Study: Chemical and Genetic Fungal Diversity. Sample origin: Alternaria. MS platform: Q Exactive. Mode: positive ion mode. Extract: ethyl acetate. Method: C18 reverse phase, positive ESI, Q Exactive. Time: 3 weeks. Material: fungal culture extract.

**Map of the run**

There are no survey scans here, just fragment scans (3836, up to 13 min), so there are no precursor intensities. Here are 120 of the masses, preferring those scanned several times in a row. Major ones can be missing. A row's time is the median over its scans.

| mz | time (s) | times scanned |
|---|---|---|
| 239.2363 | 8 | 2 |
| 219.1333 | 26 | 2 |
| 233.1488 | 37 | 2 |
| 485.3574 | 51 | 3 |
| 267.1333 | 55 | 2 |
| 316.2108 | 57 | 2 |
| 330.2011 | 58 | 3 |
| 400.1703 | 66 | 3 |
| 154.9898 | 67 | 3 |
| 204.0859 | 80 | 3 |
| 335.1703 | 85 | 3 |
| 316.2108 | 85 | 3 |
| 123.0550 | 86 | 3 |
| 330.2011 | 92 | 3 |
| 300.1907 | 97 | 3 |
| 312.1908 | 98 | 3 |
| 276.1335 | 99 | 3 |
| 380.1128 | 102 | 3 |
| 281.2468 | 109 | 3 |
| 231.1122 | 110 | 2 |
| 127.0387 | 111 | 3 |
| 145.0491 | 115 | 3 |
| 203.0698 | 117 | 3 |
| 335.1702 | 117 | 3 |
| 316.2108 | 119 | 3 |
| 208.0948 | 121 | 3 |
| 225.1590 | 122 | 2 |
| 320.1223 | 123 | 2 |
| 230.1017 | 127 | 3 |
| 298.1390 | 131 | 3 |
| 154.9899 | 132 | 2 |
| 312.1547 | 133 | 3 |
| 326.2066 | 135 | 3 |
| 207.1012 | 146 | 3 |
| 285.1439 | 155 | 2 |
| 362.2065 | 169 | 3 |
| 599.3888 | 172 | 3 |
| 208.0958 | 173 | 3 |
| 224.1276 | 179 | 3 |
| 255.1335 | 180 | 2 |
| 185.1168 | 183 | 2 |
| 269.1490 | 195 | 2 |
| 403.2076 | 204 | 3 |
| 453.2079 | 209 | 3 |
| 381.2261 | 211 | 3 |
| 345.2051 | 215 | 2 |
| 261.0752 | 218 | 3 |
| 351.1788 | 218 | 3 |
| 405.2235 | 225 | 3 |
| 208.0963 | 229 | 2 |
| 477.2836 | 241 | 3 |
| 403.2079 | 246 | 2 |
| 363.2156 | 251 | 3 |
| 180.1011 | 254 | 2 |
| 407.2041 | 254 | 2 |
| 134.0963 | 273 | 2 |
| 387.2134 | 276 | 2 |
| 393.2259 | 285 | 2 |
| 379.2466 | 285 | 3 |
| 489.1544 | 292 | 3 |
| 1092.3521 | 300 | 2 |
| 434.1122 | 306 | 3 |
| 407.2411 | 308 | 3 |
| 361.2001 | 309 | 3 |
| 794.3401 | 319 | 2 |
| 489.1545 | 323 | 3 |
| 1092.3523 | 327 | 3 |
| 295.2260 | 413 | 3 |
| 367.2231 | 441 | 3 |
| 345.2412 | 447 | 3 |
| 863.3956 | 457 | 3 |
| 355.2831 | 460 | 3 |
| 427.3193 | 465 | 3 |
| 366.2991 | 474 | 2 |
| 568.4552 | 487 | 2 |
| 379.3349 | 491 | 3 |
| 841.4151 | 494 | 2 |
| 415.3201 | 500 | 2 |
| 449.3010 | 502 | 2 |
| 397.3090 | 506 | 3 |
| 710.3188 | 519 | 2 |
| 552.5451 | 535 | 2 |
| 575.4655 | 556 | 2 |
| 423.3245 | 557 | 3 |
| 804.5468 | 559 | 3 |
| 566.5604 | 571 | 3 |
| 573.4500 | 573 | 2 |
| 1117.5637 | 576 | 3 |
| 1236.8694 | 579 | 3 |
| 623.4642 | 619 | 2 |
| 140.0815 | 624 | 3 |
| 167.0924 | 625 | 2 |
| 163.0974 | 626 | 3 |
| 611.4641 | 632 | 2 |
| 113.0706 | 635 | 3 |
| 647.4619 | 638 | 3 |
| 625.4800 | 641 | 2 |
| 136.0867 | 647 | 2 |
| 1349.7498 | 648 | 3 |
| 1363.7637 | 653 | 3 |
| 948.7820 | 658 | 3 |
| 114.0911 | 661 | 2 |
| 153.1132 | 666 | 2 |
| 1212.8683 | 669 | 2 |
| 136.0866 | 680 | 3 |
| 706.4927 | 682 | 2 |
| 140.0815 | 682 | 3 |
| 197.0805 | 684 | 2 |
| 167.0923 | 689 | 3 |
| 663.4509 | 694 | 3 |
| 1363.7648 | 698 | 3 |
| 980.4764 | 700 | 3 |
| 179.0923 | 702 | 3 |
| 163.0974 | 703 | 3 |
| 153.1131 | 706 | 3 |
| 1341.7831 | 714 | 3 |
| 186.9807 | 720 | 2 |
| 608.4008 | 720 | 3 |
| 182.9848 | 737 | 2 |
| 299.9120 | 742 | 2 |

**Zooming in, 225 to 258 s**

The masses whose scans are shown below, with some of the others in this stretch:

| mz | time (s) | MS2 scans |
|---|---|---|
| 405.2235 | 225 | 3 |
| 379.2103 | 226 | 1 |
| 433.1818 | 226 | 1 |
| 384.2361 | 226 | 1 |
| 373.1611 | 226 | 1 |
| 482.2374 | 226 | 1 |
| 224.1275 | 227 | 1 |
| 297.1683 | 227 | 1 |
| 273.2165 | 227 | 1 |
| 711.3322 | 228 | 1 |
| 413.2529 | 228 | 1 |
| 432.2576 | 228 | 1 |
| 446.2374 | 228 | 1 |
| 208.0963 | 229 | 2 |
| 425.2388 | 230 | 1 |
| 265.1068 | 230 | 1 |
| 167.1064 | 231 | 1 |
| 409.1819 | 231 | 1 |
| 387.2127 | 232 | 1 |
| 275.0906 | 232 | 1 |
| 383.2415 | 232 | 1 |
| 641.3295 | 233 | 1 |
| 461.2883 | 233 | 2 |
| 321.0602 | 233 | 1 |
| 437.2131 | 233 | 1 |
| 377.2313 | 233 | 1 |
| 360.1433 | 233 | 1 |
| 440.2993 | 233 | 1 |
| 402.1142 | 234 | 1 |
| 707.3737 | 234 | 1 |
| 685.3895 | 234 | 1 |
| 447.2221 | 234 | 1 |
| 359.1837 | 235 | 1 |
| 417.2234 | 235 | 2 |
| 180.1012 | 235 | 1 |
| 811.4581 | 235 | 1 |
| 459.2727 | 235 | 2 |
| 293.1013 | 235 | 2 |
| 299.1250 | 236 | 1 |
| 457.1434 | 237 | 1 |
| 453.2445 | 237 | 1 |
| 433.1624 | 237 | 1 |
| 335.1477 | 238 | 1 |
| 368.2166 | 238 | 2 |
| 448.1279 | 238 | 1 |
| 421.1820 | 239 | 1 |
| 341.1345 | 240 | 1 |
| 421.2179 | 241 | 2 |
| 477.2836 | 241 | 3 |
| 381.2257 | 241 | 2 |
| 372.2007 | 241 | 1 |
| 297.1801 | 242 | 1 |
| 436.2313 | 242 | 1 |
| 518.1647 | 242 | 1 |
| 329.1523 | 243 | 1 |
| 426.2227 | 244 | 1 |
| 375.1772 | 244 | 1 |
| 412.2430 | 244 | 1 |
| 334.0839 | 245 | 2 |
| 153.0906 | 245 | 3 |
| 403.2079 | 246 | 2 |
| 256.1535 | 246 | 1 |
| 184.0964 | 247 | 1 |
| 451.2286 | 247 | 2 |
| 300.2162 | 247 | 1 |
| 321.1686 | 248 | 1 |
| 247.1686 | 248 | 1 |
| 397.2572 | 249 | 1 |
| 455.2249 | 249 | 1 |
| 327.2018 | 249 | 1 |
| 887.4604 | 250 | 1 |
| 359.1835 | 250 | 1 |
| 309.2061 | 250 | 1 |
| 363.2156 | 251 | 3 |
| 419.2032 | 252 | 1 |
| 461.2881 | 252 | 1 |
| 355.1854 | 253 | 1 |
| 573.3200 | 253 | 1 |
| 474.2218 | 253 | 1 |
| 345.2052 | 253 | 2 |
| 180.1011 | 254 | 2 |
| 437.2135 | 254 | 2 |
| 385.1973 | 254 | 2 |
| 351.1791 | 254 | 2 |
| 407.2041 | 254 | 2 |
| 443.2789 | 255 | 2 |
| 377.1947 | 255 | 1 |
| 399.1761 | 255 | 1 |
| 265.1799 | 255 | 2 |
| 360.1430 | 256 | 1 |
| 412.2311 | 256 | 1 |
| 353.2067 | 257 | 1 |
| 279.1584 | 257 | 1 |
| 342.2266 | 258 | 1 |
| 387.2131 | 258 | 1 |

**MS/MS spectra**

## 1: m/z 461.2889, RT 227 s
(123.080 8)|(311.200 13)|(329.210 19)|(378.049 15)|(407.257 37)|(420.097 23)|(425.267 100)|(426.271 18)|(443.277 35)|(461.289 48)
Ion C27H41O6+, likely [M+H]+ of C27H40O6; structure open. Likely class: Steroids and steroid derivatives.
Peak formulas, by exact mass: 461.289 precursor; 443.277 C27H39O5+ (loss of H2O); 425.267 C27H37O4+ (loss of 2 H2O); 407.257 C27H35O3+ (loss of 3 H2O); 329.210 C21H29O3+ (loss of C6H12O3); 311.200 C21H27O2+ (loss of C6H14O4); 123.080 C8H11O+

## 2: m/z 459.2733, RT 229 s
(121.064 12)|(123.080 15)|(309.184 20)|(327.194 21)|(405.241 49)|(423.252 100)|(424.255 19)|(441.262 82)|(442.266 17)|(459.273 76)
The ion is C27H39O6+. Likely class: Steroids and steroid derivatives.
Peak formulas, by exact mass: 459.273 precursor; 441.262 C27H37O5+ (loss of H2O); 423.252 C27H35O4+ (loss of 2 H2O); 405.241 C27H33O3+ (loss of 3 H2O); 327.194 C21H27O3+ (loss of C6H12O3); 309.184 C21H25O2+ (loss of C6H14O4); 123.080 C8H11O+; 121.064 C8H9O+

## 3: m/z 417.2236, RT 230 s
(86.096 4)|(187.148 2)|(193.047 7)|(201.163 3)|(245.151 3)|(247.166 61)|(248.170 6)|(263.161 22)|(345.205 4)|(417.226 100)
Ranked ion formulas (unconfirmed): C22H34NaO6+ 0.14. Fragments with one fitting formula: 86.096 C5H12N+.

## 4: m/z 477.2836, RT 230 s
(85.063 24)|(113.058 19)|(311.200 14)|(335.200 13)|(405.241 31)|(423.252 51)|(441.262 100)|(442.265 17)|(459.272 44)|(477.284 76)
The ion is C27H41O7+.
Peak formulas, by exact mass: 477.284 precursor; 459.272 C27H39O6+ (loss of H2O); 441.262 C27H37O5+ (loss of 2 H2O); 423.252 C27H35O4+ (loss of 3 H2O); 405.241 C27H33O3+; 311.200 C21H27O2+ (loss of C6H14O5)

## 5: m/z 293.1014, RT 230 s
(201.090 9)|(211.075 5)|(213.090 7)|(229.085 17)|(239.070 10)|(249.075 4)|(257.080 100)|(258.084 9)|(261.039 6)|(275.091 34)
Formula C15H16O6, ion [M+H]+. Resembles Altenuene (COc1cc(O)c2c(c1)C1=CC(O)C(O)CC1(C)OC2=O) but not peak for peak; possibly an isomer. (Organoheterocyclic compounds > Benzopyrans).
Peak formulas, by exact mass: 275.091 C15H15O5+ (loss of H2O); 257.080 C15H13O4+ (loss of 2 H2O); 239.070 C15H11O3+ (loss of 3 H2O); 229.085 C14H13O3+ (loss of CH2O2 + H2O); 213.090 C14H13O2+ (loss of CH4O4); 211.075 C14H11O2+; 201.090 C13H13O2+ (loss of C2H4O4)

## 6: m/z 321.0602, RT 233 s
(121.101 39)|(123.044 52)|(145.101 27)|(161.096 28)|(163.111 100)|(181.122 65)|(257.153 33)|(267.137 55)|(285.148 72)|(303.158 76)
The ion is C15H13O8+. A better scan would help confirm this. Much of the strong signal is not assigned to this ion.

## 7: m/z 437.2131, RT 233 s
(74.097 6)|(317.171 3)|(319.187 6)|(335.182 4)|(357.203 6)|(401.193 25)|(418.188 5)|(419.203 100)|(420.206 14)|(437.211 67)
Ion C21H34NaO8+, likely [M+Na]+ of C21H34O8; structure open.
Peak formulas, by exact mass: 437.211 precursor; 419.203 C21H32NaO7+ (loss of H2O); 357.203 C20H30NaO4+ (loss of CH4O4); 319.187 C17H28NaO4+ (loss of C4H6O4)

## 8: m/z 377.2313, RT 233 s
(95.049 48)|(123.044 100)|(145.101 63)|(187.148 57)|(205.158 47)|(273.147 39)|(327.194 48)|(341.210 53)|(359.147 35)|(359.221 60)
The ion is C22H33O5+. Likely class: Prenol lipids.
Peak formulas, by exact mass: 359.221 C22H31O4+ (loss of H2O); 341.210 C22H29O3+ (loss of 2 H2O); 327.194 C21H27O3+; 273.147 C17H21O3+ (loss of C5H12O2); 205.158 C14H21O+ (loss of C8H12O4); 187.148 C14H19+ (loss of C8H14O5); 145.101 C11H13+; 123.044 C7H7O2+; 95.049 C6H7O+

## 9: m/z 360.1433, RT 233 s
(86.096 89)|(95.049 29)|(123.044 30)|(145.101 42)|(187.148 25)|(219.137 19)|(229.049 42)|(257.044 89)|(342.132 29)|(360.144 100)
Ion C19H22NO6+, likely [M+H]+ of C19H21NO6; structure open. A better scan would help confirm this.
Peak formulas, by exact mass: 360.144 precursor; 342.132 C19H20NO5+ (loss of H2O); 257.044 C14H9O5+ (loss of C5H13NO); 229.049 C13H9O4+ (loss of C6H13NO2); 219.137 C14H19O2+ (loss of C5H3NO4); 187.148 C14H19+ (loss of C5H3NO6); 145.101 C11H13+; 123.044 C7H7O2+; 95.049 C6H7O+; 86.096 C5H12N+

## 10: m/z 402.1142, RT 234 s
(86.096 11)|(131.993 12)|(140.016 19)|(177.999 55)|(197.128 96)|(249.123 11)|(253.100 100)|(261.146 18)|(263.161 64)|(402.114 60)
Fragments with one fitting formula: 86.096 C5H12N+.

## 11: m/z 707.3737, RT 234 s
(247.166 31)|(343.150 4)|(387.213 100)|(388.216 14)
Ranked ion formulas (unconfirmed): C39H56NaO10+ 0.50.

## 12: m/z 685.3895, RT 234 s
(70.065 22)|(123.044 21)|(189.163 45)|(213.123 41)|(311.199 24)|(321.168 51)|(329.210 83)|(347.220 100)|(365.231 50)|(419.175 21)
Fragments with one fitting formula: 123.044 C7H7O2+, 70.065 C4H8N+. Often a marker: 70.065 (proline immonium); isomers are possible.

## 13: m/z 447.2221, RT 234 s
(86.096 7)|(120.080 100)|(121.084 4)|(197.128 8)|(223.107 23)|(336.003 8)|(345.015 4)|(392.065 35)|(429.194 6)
Ion C22H31N4O6+, likely [M+H]+ of C22H30N4O6; structure open. Likely class: Polypeptides.
Peak formulas, by exact mass: 223.107 C11H15N2O3+; 197.128 C10H17N2O2+; 120.080 C8H10N+; 86.096 C5H12N+

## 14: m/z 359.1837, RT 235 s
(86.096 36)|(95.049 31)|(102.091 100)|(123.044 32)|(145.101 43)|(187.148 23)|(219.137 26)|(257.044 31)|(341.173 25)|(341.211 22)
Neutral losses: H2O to 341.173. Fragments with one fitting formula: 145.101 C11H13+, 123.044 C7H7O2+, 102.091 C5H12NO+, 95.049 C6H7O+, 86.096 C5H12N+. Often a marker: 86.096 (leucine or isoleucine immonium); isomers are possible.

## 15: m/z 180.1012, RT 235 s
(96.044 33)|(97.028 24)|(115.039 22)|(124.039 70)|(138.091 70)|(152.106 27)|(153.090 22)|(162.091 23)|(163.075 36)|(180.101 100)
Tentative composition C10H14NO2+.
Peak formulas, by exact mass: 180.101 precursor; 163.075 C10H11O2+ (loss of NH3); 162.091 C10H12NO+ (loss of H2O); 153.090 C9H13O2+ (loss of HCN); 152.106 C9H14NO+ (loss of CO); 138.091 C8H12NO+ (loss of C2H2O); 124.039 C6H6NO2+ (loss of C4H8); 97.028 C5H5O2+ (loss of C5H9N); 96.044 C5H6NO+ (loss of C5H8O)

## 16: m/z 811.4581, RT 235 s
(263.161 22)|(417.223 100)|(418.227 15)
Tentative composition C44H68NaO12+. This ion alone may not settle the call.
Peak formulas, by exact mass: 417.223 C22H34NaO6+; 263.161 C14H24NaO3+

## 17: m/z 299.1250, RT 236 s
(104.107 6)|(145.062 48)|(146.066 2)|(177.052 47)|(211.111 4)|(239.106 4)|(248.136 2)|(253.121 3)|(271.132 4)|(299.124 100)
Ion C16H20NaO4+, likely [M+Na]+ of C16H20O4; structure open.
Peak formulas, by exact mass: 299.124 precursor; 239.106 C16H15O2+; 211.111 C15H15O+; 177.052 C8H10NaO3+ (loss of C8H10O); 145.062 C8H10NaO+ (loss of C8H10O3)

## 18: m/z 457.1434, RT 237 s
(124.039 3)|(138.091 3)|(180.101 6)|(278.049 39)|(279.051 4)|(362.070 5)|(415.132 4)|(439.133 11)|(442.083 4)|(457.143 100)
Ranked ion formulas (unconfirmed): C19H25N2O11+ 0.86. Top candidate: [M+H]+ of C19H24N2O11. Assuming C19H25N2O11+: assigned product ions: 439.133 C19H23N2O10+, 415.132 C17H23N2O10+, 362.070 C13H16NO11+, 278.049 C9H12NO9+, 180.101 C10H14NO2+, 138.091 C8H12NO+, 124.039 C6H6NO2+. Neutral losses: H2O to 439.133.

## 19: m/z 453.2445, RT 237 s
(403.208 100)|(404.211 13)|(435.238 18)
Tentative composition C22H38NaO8+.

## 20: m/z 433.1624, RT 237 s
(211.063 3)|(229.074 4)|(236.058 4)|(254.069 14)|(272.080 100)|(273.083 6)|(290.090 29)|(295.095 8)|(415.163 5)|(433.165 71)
Ranked ion formulas (unconfirmed): C18H29N2O8S+ 0.49; C21H26ClN4O4+ 0.11.

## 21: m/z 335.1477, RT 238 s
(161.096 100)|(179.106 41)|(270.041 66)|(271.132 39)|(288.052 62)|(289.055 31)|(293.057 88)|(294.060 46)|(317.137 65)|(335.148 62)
Tentative composition C18H23O6+.
Peak formulas, by exact mass: 335.148 precursor; 317.137 C18H21O5+ (loss of H2O); 271.132 C17H19O3+ (loss of CH2O2 + H2O); 179.106 C11H15O2+ (loss of C7H8O4); 161.096 C11H13O+ (loss of C7H10O5)
Possible structures for C18H22O6 [M+H]+ (probability): 19% Tetrodecamycin, C=C1OC(=O)C2=C1OC1C(O)C3(O)CCCCC3C(C)(C2=O)C1C; 81% not listed

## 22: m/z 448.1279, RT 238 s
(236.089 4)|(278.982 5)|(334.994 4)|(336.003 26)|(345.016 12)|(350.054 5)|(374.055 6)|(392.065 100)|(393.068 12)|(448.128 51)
Reads as metal adduct ion.

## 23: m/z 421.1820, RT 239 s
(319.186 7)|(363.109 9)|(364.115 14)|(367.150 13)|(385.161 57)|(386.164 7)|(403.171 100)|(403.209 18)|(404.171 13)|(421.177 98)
Ranked ion formulas (unconfirmed): C20H30NaO8+ 0.78. Top candidate: [M+Na]+ of C20H30O8. Assuming C20H30NaO8+: fragments: 403.171 C20H28NaO7+, 319.186 C17H28NaO4+. Neutral losses: H2O to 403.171, 2 H2O to 385.161, 3 H2O to 367.150.

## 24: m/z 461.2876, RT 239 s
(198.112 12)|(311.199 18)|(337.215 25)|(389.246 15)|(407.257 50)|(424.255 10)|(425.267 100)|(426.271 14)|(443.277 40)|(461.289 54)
Ion C27H41O6+, likely [M+H]+ of C27H40O6; structure open. Likely class: Steroids and steroid derivatives.
Peak formulas, by exact mass: 461.289 precursor; 443.277 C27H39O5+ (loss of H2O); 425.267 C27H37O4+ (loss of 2 H2O); 407.257 C27H35O3+ (loss of 3 H2O); 389.246 C27H33O2+; 311.199 C21H27O2+ (loss of C6H14O4)

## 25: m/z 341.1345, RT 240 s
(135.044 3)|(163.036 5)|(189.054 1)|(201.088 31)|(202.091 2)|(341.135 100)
Tentative composition C18H22NaO5+. This ion alone may not settle the call.
Peak formulas, by exact mass: 341.135 precursor; 201.088 C11H14NaO2+ (loss of C7H8O3); 163.036 C7H8NaO3+ (loss of C11H14O2); 135.044 C8H7O2+

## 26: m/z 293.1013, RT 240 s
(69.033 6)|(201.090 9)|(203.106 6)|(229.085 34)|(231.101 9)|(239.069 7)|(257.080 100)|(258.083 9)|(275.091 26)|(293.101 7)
Altenuene, C15H16O6, [M+H]+, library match (level 2). SMILES COc1cc(O)c2c(c1)C1=CC(O)C(O)CC1(C)OC2=O Isomers are not excluded. (Organoheterocyclic compounds > Benzopyrans).
Peak formulas, by exact mass: 293.101 precursor; 275.091 C15H15O5+ (loss of H2O); 257.080 C15H13O4+ (loss of 2 H2O); 239.069 C15H11O3+ (loss of 3 H2O); 231.101 C14H15O3+ (loss of CH2O3); 229.085 C14H13O3+ (loss of CH2O2 + H2O); 203.106 C13H15O2+ (loss of C2H2O4); 201.090 C13H13O2+ (loss of C2H4O4); 69.033 C4H5O+

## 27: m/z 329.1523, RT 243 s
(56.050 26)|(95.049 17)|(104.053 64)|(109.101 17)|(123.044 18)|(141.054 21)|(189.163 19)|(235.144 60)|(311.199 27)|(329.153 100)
Ion C15H25N2O4S+, likely [M+H]+ of C15H24N2O4S; structure open. A better scan would help confirm this.
Peak formulas, by exact mass: 329.153 precursor; 235.144 C13H19N2O2+ (loss of C2H6O2S); 189.163 C14H21+ (loss of CH4N2O4S); 141.054 C7H9O3+ (loss of C8H16N2OS); 123.044 C7H7O2+; 109.101 C8H13+; 104.053 C4H10NS+; 95.049 C6H7O+; 56.050 C3H6N+

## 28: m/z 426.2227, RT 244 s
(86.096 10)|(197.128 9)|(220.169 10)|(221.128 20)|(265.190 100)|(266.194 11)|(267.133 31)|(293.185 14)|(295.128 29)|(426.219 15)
Tentative composition C20H32N3O7+. A better scan would help confirm this.
Peak formulas, by exact mass: 426.219 precursor; 295.128 C14H19N2O5+ (loss of C6H13NO2); 293.185 C16H25N2O3+ (loss of C4H7NO4); 267.133 C13H19N2O4+ (loss of C7H13NO3); 265.190 C15H25N2O2+ (loss of C5H7NO5); 221.128 C12H17N2O2+; 220.169 C14H22NO+; 197.128 C10H17N2O2+; 86.096 C5H12N+

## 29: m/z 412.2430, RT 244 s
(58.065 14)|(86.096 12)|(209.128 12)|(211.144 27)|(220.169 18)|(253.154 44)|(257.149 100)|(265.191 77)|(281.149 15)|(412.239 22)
Tentative composition C20H34N3O6+. This ion alone may not settle the call.
Peak formulas, by exact mass: 412.239 precursor; 281.149 C14H21N2O4+ (loss of C6H13NO2); 265.191 C15H25N2O2+ (loss of C5H9NO4); 257.149 C12H21N2O4+ (loss of C8H13NO2); 253.154 C13H21N2O3+ (loss of C7H13NO3); 220.169 C14H22NO+ (loss of C6H12N2O5); 211.144 C11H19N2O2+; 209.128 C11H17N2O2+; 86.096 C5H12N+; 58.065 C3H8N+

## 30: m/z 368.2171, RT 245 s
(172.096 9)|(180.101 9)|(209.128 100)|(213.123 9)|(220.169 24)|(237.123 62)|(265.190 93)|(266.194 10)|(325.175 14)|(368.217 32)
Ranked ion formulas (unconfirmed): C18H30N3O5+ 0.59. Top candidate: [M+H]+ of C18H29N3O5. Assuming C18H30N3O5+: fragments: 325.175 C16H25N2O5+, 265.190 C15H25N2O2+, 237.123 C12H17N2O3+, 220.169 C14H22NO+, 213.123 C10H17N2O3+, 209.128 C11H17N2O2+, 180.101 C10H14NO2+, 172.096 C8H14NO3+.

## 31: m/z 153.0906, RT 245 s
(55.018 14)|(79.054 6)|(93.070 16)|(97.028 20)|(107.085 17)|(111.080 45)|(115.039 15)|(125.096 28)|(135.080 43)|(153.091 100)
The ion is C9H13O2+.
Peak formulas, by exact mass: 153.091 precursor; 135.080 C9H11O+ (loss of H2O); 125.096 C8H13O+ (loss of CO); 111.080 C7H11O+ (loss of C2H2O); 107.085 C8H11+ (loss of CH2O2); 97.028 C5H5O2+ (loss of C4H8); 93.070 C7H9+ (loss of C2H4O2); 79.054 C6H7+ (loss of C3H6O2); 55.018 C3H3O+ (loss of C6H10O)

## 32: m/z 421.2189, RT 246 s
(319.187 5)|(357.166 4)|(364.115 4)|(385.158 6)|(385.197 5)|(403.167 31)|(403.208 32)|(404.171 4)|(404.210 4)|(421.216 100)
Neutral losses: H2O to 403.208, 2 H2O to 385.197.

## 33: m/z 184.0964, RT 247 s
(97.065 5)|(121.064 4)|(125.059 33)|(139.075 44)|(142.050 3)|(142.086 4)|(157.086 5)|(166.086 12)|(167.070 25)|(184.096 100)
Ion C9H14NO3+, likely [M+H]+ of C9H13NO3; structure open.
Peak formulas, by exact mass: 184.096 precursor; 167.070 C9H11O3+ (loss of NH3); 166.086 C9H12NO2+ (loss of H2O); 157.086 C8H13O3+ (loss of HCN); 142.086 C7H12NO2+ (loss of C2H2O); 142.050 C6H8NO3+ (loss of C3H6); 139.075 C8H11O2+ (loss of CH3NO); 125.059 C7H9O2+ (loss of C2H5NO); 121.064 C8H9O+ (loss of CH5NO2); 97.065 C6H9O+ (loss of C3H5NO2)
Possible structures for C9H13NO3 [M+H]+ (probability): 15% 3-Aipta, CC(=O)C1=C(O)C(C(C)C)NC1=O; 85% not listed

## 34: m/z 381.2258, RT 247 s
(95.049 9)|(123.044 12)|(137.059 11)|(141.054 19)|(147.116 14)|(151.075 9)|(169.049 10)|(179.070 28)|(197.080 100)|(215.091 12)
The ion is C21H33O6+.
Peak formulas, by exact mass: 215.091 C10H15O5+ (loss of C11H18O); 197.080 C10H13O4+ (loss of C11H20O2); 179.070 C10H11O3+; 169.049 C8H9O4+; 151.075 C9H11O2+; 147.116 C11H15+; 141.054 C7H9O3+; 137.059 C8H9O2+; 123.044 C7H7O2+; 95.049 C6H7O+

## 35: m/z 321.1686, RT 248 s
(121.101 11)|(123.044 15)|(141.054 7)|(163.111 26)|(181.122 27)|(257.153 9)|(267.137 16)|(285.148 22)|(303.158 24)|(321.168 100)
Ion C18H25O5+, likely [M+H]+ of C18H24O5; structure open.
Peak formulas, by exact mass: 321.168 precursor; 303.158 C18H23O4+ (loss of H2O); 285.148 C18H21O3+ (loss of 2 H2O); 267.137 C18H19O2+ (loss of 3 H2O); 257.153 C17H21O2+ (loss of CH2O2 + H2O); 181.122 C11H17O2+ (loss of C7H8O3); 163.111 C11H15O+ (loss of C7H10O4); 141.054 C7H9O3+ (loss of C11H16O2); 123.044 C7H7O2+ (loss of C11H18O3); 121.101 C9H13+
Possible structures for C18H24O5 [M+H]+ (probability): 4% CC12CCC3C(CCC4(O)C(O)C(=O)C=CC34O)C1CCC2=O; 3% Tricycloalternarene L, CC(CCC(=O)O)C1=CCC2(C)OC3=C(CC12)C(=O)CCC3O; 3% Tricycloalternarene a, CC(CCC(=O)O)C1=CCC2(C)OC3=C(CC12)C(=O)C(O)CC3; 90% not listed

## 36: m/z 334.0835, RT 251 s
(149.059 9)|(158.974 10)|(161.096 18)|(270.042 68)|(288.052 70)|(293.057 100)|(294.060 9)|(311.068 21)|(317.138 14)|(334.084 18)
No annotation.

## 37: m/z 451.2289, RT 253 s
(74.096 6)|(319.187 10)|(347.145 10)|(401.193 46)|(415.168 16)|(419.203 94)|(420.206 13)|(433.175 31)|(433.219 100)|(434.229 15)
Ion C22H36NaO8+, likely [M+Na]+ of C22H36O8; structure open.
Peak formulas, by exact mass: 433.219 C22H34NaO7+ (loss of H2O); 419.203 C21H32NaO7+ (loss of CH4O); 347.145 C17H24NaO6+ (loss of C5H12O2); 319.187 C17H28NaO4+ (loss of C5H8O4)

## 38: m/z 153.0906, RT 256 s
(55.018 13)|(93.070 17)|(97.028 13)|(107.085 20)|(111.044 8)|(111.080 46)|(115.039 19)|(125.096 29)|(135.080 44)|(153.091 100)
The ion is C9H13O2+.
Peak formulas, by exact mass: 153.091 precursor; 135.080 C9H11O+ (loss of H2O); 125.096 C8H13O+ (loss of CO); 111.080 C7H11O+ (loss of C2H2O); 111.044 C6H7O2+ (loss of C3H6); 107.085 C8H11+ (loss of CH2O2); 97.028 C5H5O2+ (loss of C4H8); 93.070 C7H9+ (loss of C2H4O2); 55.018 C3H3O+ (loss of C6H10O)

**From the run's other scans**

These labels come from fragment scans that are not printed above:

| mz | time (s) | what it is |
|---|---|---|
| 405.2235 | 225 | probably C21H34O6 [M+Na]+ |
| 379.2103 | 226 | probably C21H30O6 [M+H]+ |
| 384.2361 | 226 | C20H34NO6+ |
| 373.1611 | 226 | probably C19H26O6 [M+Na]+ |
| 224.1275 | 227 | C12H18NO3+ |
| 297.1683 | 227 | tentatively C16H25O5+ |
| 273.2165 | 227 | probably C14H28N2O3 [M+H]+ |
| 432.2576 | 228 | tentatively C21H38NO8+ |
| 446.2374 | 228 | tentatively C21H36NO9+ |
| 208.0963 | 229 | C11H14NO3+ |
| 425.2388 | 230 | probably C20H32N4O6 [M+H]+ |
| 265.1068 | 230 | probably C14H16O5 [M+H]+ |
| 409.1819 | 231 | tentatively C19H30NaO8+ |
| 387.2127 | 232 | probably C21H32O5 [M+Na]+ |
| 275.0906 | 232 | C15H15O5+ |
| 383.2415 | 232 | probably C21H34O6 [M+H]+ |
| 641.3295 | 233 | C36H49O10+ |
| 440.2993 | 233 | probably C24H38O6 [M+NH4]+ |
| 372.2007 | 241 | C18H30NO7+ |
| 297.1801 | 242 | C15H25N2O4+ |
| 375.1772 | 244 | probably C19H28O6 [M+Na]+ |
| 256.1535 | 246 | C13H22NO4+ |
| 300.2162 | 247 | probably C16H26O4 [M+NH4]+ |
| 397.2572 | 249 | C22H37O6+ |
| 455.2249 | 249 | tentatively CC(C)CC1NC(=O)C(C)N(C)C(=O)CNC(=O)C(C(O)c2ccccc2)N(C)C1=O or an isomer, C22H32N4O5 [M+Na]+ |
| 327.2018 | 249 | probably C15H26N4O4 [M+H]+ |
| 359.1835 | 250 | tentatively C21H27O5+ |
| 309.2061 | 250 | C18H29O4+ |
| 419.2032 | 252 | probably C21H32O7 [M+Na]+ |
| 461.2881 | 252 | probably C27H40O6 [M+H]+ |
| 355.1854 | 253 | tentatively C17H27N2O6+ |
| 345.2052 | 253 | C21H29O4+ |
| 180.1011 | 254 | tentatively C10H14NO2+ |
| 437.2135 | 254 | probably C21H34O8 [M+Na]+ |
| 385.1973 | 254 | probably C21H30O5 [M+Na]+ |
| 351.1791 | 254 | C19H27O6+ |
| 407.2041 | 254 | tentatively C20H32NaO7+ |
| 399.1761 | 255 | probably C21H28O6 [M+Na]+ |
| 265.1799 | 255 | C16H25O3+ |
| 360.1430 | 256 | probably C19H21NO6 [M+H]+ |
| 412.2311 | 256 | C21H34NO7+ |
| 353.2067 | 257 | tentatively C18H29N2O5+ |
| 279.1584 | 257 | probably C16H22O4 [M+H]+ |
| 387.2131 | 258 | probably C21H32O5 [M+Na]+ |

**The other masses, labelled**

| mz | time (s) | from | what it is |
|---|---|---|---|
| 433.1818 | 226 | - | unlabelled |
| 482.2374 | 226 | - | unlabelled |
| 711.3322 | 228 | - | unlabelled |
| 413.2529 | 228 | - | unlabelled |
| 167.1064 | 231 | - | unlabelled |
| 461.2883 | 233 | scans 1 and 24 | probably C27H40O6 [M+H]+ |
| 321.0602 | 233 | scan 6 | probably C15H13O8+ (the spectrum may be mixed) |
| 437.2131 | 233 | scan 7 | probably C21H34O8 [M+Na]+ |
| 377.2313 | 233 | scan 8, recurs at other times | C22H33O5+ (perhaps background, or a peak's tail) |
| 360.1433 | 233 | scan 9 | probably C19H21NO6 [M+H]+ |
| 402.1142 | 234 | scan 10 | unlabelled |
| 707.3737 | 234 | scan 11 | unlabelled |
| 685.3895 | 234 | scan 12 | unlabelled |
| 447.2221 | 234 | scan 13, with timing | probably C22H30N4O6 [M+H]+, though it may just be [M+Na]+ of the molecule that gives 425.2388 (C20H32N4O6) |
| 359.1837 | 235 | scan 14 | unlabelled |
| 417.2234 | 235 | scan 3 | unlabelled |
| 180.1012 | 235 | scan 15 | tentatively C10H14NO2+ |
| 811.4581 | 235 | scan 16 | tentatively C44H68NaO12+ |
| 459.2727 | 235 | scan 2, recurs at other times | C27H39O6+ (perhaps background, or a peak's tail) |
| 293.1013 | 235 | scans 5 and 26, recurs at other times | putatively Altenuene, C15H16O6 [M+H]+ (perhaps background, or a peak's tail) |
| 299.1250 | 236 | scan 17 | probably C16H20O4 [M+Na]+ |
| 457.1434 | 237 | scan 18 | unlabelled |
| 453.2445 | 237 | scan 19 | tentatively C22H38NaO8+ |
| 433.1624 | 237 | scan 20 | unlabelled |
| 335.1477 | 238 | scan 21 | tentatively C18H23O6+ |
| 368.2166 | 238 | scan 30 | unlabelled |
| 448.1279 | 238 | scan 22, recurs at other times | probably a metal adduct ion (perhaps background, or a peak's tail) |
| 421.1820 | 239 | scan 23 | unlabelled |
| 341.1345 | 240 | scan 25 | tentatively C18H22NaO5+ |
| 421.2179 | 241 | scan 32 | unlabelled |
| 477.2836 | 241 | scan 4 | C27H41O7+ |
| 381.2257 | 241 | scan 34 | C21H33O6+ |
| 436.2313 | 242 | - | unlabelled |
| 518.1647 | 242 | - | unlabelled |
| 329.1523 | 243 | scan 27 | probably C15H24N2O4S [M+H]+ |
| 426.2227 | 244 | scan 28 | tentatively C20H32N3O7+ |
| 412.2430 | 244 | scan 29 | tentatively C20H34N3O6+ |
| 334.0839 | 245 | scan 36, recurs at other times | unlabelled (perhaps background, or a peak's tail) |
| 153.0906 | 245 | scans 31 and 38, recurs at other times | C9H13O2+ (perhaps background, or a peak's tail) |
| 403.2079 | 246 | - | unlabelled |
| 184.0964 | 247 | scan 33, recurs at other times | probably C9H13NO3 [M+H]+ (perhaps background, or a peak's tail) |
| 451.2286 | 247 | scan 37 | probably C22H36O8 [M+Na]+ |
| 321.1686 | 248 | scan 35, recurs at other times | probably C18H24O5 [M+H]+ (perhaps background, or a peak's tail) |
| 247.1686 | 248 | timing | probably [M+H-2H2O]+ of the molecule that gives 300.2162 (C16H26O4) |
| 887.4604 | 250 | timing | probably [2M+Na]+ of the molecule that gives 455.2249 (C22H32N4O5) |
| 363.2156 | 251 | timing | probably [M+H]+ of the molecule that gives 385.1973 (C21H30O5) |
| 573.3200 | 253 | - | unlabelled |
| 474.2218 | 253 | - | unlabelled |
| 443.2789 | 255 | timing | probably [M+H-H2O]+ of the molecule that gives 461.2881 (C27H40O6) |
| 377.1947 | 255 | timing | probably [M+H]+ of the molecule that gives 399.1761 (C21H28O6) |
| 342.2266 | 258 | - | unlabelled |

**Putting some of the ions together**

- At 247 s, 2 masses probably come from one molecule, C16H26O4: 300.2162 [M+NH4]+ and 247.1686 [M+H-2H2O]+.
- At 249 s, 2 masses probably come from one molecule, tentatively CC(C)CC1NC(=O)C(C)N(C)C(=O)CNC(=O)C(C(O)c2ccccc2)N(C)C1=O or an isomer (C22H32N4O5): 455.2249 [M+Na]+ and 887.4604 [2M+Na]+.
- At 252 s, 2 masses probably come from one molecule, C27H40O6: 461.2881 [M+H]+ and 443.2789 [M+H-H2O]+.
- At 254 s, 2 masses probably come from one molecule, C21H30O5: 385.1973 [M+Na]+ and 363.2156 [M+H]+.
- At 255 s, 2 masses probably come from one molecule, C21H28O6: 399.1761 [M+Na]+ and 377.1947 [M+H]+.